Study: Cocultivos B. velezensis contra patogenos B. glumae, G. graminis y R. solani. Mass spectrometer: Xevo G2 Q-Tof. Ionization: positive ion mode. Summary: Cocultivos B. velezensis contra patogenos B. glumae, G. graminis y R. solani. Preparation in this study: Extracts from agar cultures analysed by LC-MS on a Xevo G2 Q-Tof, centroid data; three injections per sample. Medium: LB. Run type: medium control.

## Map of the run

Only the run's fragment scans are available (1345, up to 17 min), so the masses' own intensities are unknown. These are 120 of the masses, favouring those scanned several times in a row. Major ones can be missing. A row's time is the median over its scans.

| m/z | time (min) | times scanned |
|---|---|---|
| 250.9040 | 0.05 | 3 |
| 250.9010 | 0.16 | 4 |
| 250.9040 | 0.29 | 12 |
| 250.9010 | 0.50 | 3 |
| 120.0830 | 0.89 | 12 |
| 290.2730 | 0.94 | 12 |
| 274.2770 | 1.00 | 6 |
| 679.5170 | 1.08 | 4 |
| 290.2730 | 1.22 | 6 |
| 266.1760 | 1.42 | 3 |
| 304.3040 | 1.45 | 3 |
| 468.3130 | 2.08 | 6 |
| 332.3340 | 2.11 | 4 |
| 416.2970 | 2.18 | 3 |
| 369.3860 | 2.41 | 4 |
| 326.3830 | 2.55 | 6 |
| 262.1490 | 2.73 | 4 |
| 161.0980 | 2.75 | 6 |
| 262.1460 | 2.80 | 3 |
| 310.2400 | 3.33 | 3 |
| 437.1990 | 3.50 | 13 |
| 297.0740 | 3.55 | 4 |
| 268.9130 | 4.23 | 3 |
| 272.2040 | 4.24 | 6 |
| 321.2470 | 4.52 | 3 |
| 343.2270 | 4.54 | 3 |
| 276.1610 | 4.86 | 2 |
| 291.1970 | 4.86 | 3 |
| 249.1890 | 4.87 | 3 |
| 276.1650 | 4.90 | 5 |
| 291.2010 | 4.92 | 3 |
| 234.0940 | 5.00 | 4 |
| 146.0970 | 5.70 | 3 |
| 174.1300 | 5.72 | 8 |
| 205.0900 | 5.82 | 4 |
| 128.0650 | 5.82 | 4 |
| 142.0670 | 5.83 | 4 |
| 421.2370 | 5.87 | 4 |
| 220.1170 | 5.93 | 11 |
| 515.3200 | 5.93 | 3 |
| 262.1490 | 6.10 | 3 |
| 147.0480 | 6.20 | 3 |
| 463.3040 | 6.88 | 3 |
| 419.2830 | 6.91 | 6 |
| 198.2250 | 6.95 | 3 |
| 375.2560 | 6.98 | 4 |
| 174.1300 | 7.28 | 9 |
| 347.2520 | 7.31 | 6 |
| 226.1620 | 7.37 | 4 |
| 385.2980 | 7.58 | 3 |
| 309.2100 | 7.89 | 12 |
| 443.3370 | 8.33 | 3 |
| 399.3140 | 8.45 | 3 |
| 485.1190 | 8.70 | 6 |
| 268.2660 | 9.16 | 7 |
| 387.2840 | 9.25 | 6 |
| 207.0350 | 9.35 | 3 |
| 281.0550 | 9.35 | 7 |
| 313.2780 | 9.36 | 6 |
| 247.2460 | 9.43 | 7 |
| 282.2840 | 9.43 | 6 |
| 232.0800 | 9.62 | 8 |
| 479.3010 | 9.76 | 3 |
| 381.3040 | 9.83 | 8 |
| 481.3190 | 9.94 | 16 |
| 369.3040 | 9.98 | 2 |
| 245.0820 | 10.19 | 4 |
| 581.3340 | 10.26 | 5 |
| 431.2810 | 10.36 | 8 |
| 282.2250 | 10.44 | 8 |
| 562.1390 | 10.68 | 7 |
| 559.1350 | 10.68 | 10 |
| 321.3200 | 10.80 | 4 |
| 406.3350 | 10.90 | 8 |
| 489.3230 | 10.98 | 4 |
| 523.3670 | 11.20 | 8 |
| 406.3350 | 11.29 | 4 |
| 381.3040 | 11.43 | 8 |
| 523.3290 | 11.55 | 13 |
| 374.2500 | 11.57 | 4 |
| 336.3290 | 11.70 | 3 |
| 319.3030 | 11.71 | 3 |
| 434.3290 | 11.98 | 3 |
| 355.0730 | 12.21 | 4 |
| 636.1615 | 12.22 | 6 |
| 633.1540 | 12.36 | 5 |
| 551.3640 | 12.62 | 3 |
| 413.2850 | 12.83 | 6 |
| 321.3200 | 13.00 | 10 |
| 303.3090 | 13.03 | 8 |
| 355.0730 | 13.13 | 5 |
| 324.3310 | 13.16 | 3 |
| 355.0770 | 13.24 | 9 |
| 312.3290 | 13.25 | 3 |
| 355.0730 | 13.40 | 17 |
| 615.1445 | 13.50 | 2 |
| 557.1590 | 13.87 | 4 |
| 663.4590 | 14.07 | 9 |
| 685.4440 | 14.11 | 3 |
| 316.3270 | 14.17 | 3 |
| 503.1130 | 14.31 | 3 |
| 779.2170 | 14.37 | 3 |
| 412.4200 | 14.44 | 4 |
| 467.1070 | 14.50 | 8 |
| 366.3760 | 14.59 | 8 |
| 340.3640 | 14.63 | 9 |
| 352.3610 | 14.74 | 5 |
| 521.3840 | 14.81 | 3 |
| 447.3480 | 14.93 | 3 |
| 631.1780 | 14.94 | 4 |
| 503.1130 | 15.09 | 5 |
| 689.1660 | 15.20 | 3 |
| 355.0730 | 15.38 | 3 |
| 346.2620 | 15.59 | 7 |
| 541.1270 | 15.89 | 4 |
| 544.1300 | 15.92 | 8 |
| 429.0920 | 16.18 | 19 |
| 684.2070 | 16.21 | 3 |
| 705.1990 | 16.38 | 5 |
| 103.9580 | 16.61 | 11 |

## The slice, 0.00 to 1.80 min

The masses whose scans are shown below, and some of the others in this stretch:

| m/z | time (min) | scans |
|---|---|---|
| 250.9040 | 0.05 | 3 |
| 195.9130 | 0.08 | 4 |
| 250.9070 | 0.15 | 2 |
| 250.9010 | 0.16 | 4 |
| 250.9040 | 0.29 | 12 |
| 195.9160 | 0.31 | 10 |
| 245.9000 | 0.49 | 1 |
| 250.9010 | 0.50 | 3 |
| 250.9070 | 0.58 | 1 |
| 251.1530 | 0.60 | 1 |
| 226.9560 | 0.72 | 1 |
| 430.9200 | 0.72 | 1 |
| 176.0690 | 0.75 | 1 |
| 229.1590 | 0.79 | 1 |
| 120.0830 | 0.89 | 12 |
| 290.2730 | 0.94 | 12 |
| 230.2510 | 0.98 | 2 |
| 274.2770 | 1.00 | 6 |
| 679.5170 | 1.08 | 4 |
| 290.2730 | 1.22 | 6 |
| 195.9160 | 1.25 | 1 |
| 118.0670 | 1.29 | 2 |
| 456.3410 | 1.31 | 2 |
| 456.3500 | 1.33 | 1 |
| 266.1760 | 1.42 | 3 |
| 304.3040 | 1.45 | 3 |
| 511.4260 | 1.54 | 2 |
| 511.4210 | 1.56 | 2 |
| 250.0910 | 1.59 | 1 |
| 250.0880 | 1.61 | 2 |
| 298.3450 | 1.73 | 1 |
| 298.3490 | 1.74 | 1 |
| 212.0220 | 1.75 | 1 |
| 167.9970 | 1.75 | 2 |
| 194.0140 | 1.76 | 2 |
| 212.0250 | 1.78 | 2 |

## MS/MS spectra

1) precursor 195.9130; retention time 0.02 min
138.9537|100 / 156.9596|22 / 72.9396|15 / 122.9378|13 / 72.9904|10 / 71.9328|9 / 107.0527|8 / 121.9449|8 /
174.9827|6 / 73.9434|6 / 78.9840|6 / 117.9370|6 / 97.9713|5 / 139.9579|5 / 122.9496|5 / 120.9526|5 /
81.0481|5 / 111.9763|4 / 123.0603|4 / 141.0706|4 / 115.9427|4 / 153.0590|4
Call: Reads as inorganic or metal-containing ion.

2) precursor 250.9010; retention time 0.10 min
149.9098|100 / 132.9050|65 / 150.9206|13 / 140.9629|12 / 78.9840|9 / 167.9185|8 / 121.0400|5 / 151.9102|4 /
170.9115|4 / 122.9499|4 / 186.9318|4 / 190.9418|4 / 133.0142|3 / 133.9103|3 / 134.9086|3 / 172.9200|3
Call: Reads as inorganic or metal-containing ion.

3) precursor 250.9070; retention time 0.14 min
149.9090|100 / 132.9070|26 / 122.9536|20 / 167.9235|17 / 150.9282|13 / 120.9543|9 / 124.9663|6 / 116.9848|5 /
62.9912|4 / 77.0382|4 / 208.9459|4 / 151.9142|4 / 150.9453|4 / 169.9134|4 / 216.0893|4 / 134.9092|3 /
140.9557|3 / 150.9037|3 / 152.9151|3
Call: Reads as inorganic or metal-containing ion.

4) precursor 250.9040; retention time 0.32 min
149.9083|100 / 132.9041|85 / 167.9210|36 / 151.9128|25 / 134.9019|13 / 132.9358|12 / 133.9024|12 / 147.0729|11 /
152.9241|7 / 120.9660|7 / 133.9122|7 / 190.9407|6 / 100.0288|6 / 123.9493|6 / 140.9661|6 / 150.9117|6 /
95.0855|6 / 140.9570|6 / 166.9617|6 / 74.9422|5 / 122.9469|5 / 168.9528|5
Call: Reads as inorganic or metal-containing ion.

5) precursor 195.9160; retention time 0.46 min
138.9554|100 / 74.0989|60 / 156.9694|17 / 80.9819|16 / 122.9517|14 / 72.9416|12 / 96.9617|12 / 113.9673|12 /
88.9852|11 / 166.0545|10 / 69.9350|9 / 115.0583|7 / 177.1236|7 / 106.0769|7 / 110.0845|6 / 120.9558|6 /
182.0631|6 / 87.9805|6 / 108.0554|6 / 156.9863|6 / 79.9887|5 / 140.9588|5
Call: Reads as inorganic or metal-containing ion.

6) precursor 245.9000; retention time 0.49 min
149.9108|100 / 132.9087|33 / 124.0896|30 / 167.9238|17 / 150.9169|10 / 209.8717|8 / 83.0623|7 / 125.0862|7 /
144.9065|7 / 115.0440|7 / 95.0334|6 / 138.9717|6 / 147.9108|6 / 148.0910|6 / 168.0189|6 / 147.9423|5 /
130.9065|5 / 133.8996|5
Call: Reads as inorganic or metal-containing ion.

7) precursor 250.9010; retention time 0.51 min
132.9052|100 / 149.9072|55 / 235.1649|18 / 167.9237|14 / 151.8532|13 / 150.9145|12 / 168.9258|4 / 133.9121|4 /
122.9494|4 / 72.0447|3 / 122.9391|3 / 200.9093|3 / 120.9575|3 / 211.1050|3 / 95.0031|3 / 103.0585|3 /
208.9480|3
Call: Reads as inorganic or metal-containing ion.

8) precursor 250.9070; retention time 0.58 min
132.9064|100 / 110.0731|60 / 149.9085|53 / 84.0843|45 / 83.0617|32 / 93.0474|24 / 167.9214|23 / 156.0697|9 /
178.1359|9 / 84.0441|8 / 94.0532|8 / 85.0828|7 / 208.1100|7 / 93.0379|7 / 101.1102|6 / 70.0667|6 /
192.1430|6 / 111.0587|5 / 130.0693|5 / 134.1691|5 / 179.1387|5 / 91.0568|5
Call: Reads as inorganic or metal-containing ion. A better scan would help confirm this.

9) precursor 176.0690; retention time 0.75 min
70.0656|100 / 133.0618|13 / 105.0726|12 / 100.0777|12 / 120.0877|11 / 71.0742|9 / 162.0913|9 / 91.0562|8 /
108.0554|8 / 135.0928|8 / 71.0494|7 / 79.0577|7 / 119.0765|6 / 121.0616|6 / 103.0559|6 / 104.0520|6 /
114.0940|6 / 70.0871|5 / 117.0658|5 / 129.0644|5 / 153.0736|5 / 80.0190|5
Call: Neutral losses: HNCO to 133.0618. Low-mass fragments fit 70.0656 C4H8N+. Commonly read as 70.0656 (proline immonium), though other structures fit.

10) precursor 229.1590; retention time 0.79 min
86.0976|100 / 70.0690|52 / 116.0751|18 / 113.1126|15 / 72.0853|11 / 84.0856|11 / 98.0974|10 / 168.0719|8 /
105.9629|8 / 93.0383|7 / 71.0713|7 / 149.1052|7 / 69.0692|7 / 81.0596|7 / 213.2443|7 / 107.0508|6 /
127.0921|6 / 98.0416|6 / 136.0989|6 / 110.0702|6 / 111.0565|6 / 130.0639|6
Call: Unassigned.

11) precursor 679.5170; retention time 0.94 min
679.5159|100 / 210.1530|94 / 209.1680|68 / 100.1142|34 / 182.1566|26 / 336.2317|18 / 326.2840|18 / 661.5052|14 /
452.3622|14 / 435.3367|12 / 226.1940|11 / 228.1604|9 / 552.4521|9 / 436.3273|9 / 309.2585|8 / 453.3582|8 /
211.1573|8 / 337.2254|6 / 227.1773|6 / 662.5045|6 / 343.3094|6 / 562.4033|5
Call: The ion is C36H67N6O6+. Much of the strong signal is not assigned to this ion.

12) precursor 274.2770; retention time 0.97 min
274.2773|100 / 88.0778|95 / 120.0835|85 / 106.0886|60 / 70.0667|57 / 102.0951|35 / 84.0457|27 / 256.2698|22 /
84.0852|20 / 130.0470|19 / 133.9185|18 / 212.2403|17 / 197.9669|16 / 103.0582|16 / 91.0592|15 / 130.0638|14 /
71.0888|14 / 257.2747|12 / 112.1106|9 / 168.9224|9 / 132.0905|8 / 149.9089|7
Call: The ion is C16H36NO2+. Much of the strong signal is not assigned to this ion.

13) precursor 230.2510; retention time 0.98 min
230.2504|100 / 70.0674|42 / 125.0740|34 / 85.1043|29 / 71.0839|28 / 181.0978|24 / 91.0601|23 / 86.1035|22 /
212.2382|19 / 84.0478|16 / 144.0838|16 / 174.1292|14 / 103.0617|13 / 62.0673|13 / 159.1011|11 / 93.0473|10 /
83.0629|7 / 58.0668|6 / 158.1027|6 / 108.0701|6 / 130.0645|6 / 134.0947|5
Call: No confident match or formula.

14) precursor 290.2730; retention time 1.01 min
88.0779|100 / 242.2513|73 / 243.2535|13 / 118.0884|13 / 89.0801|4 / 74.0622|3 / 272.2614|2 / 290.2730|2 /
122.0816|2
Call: Best ion formula, uncertain: C16H36NO3+. Much of the strong signal is not assigned to this ion.

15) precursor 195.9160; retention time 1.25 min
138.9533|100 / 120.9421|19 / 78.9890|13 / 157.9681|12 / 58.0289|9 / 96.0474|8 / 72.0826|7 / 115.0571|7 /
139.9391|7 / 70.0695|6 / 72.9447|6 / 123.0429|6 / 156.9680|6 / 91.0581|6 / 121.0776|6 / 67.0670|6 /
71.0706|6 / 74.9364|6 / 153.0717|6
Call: No confident match or formula.

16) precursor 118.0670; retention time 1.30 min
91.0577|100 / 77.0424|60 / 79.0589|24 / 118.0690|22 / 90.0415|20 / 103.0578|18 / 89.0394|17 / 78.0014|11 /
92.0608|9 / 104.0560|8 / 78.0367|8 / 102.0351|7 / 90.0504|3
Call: Low-mass fragments fit 102.0351 C7H4N+, 89.0394 C7H5+.

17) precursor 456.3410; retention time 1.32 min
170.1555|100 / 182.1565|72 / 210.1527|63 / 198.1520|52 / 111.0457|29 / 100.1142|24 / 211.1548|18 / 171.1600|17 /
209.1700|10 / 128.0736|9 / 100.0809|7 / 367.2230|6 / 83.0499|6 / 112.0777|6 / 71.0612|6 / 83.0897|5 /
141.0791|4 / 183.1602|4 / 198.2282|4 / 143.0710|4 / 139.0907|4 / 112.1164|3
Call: Low-mass fragments fit 170.1555 C10H20NO+, 83.0499 C5H7O+, 71.0612 C3H7N2+.

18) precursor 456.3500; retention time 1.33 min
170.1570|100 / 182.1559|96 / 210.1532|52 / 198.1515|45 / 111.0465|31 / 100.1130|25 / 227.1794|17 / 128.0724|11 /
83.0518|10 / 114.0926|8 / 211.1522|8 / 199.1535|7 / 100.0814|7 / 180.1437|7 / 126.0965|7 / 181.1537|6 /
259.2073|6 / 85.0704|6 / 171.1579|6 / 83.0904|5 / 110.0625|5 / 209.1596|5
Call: Low-mass fragments fit 114.0926 C6H12NO+, 100.1130 C6H14N+.

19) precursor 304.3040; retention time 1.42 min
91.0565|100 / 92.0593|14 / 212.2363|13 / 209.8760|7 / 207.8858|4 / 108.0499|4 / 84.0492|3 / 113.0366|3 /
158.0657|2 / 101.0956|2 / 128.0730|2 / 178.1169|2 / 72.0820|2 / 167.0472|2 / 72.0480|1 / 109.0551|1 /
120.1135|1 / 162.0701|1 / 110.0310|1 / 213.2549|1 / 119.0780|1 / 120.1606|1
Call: Best ion formula, uncertain: C21H38N+. A better scan would help confirm this. Much of the strong signal is not assigned to this ion.

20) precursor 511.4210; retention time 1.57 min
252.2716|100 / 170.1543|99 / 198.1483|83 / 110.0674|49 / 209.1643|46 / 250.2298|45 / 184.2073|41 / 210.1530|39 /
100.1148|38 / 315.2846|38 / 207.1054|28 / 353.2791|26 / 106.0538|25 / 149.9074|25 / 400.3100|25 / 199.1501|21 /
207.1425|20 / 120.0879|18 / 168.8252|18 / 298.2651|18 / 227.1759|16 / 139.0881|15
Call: Low-mass fragments fit 139.0881 C7H11N2O+.

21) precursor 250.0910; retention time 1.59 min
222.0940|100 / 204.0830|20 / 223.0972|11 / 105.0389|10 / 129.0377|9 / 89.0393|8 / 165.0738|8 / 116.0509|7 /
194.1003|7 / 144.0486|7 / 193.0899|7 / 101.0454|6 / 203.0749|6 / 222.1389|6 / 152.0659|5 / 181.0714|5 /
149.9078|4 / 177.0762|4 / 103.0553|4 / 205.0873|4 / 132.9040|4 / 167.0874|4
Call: Low-mass fragments fit 116.0509 C8H6N+, 89.0393 C7H5+.

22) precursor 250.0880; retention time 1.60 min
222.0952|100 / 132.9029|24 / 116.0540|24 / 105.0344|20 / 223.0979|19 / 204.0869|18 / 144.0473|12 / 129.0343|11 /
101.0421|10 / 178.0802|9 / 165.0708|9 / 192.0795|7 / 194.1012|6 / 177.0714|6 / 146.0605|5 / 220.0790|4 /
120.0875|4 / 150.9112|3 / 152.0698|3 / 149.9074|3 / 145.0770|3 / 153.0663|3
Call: The ion is C16H12NO2+.

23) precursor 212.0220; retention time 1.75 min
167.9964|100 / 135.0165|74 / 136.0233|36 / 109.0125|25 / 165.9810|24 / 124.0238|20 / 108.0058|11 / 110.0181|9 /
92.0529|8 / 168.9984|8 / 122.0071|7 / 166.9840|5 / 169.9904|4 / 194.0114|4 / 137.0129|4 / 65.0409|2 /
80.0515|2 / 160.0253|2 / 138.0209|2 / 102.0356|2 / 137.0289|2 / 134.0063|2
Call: The ion is C9H10NOS2+. A better scan would help confirm this.

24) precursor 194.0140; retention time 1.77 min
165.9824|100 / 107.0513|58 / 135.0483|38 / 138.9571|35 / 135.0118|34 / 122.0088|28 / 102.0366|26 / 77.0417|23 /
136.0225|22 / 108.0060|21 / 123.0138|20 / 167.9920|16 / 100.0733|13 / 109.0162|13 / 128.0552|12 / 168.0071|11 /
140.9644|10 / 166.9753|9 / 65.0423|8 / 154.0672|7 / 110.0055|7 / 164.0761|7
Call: Neutral losses: C2H4 to 165.9824.

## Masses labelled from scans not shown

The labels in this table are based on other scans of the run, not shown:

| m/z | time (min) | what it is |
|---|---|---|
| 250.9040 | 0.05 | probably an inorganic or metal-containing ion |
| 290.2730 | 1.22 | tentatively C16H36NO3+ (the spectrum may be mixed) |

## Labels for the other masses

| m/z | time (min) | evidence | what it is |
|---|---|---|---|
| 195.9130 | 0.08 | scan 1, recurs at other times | probably an inorganic or metal-containing ion (perhaps background, or a peak's tail) |
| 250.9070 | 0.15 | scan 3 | probably an inorganic or metal-containing ion |
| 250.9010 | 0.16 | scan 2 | probably an inorganic or metal-containing ion |
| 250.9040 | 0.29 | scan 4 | probably an inorganic or metal-containing ion |
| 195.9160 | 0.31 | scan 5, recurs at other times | probably an inorganic or metal-containing ion (perhaps background, or a peak's tail) |
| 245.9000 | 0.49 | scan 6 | probably an inorganic or metal-containing ion |
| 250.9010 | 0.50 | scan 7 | probably an inorganic or metal-containing ion |
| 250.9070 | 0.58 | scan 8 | probably an inorganic or metal-containing ion |
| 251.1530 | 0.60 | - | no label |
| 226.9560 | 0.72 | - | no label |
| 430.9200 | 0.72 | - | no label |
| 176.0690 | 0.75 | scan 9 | no label |
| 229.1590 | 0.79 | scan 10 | no label |
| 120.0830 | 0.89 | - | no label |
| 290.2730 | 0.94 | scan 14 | tentatively C16H36NO3+ (the spectrum may be mixed) |
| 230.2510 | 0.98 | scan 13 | no label |
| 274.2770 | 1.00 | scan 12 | probably C16H36NO2+ (the spectrum may be mixed) |
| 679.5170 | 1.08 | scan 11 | probably C36H67N6O6+ (the spectrum may be mixed) |
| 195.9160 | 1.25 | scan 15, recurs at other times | no label (perhaps background, or a peak's tail) |
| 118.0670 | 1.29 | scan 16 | no label |
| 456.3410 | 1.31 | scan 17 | no label |
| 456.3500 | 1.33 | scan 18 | no label |
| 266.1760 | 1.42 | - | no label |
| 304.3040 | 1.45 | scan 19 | tentatively C21H38N+ (the spectrum may be mixed) |
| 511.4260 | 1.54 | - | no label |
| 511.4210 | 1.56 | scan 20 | no label |
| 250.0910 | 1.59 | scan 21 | no label |
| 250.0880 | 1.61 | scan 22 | probably C16H12NO2+ |
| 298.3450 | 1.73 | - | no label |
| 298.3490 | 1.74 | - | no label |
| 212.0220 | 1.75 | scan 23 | probably C9H10NOS2+ |
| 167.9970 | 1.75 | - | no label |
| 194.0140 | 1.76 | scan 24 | no label |
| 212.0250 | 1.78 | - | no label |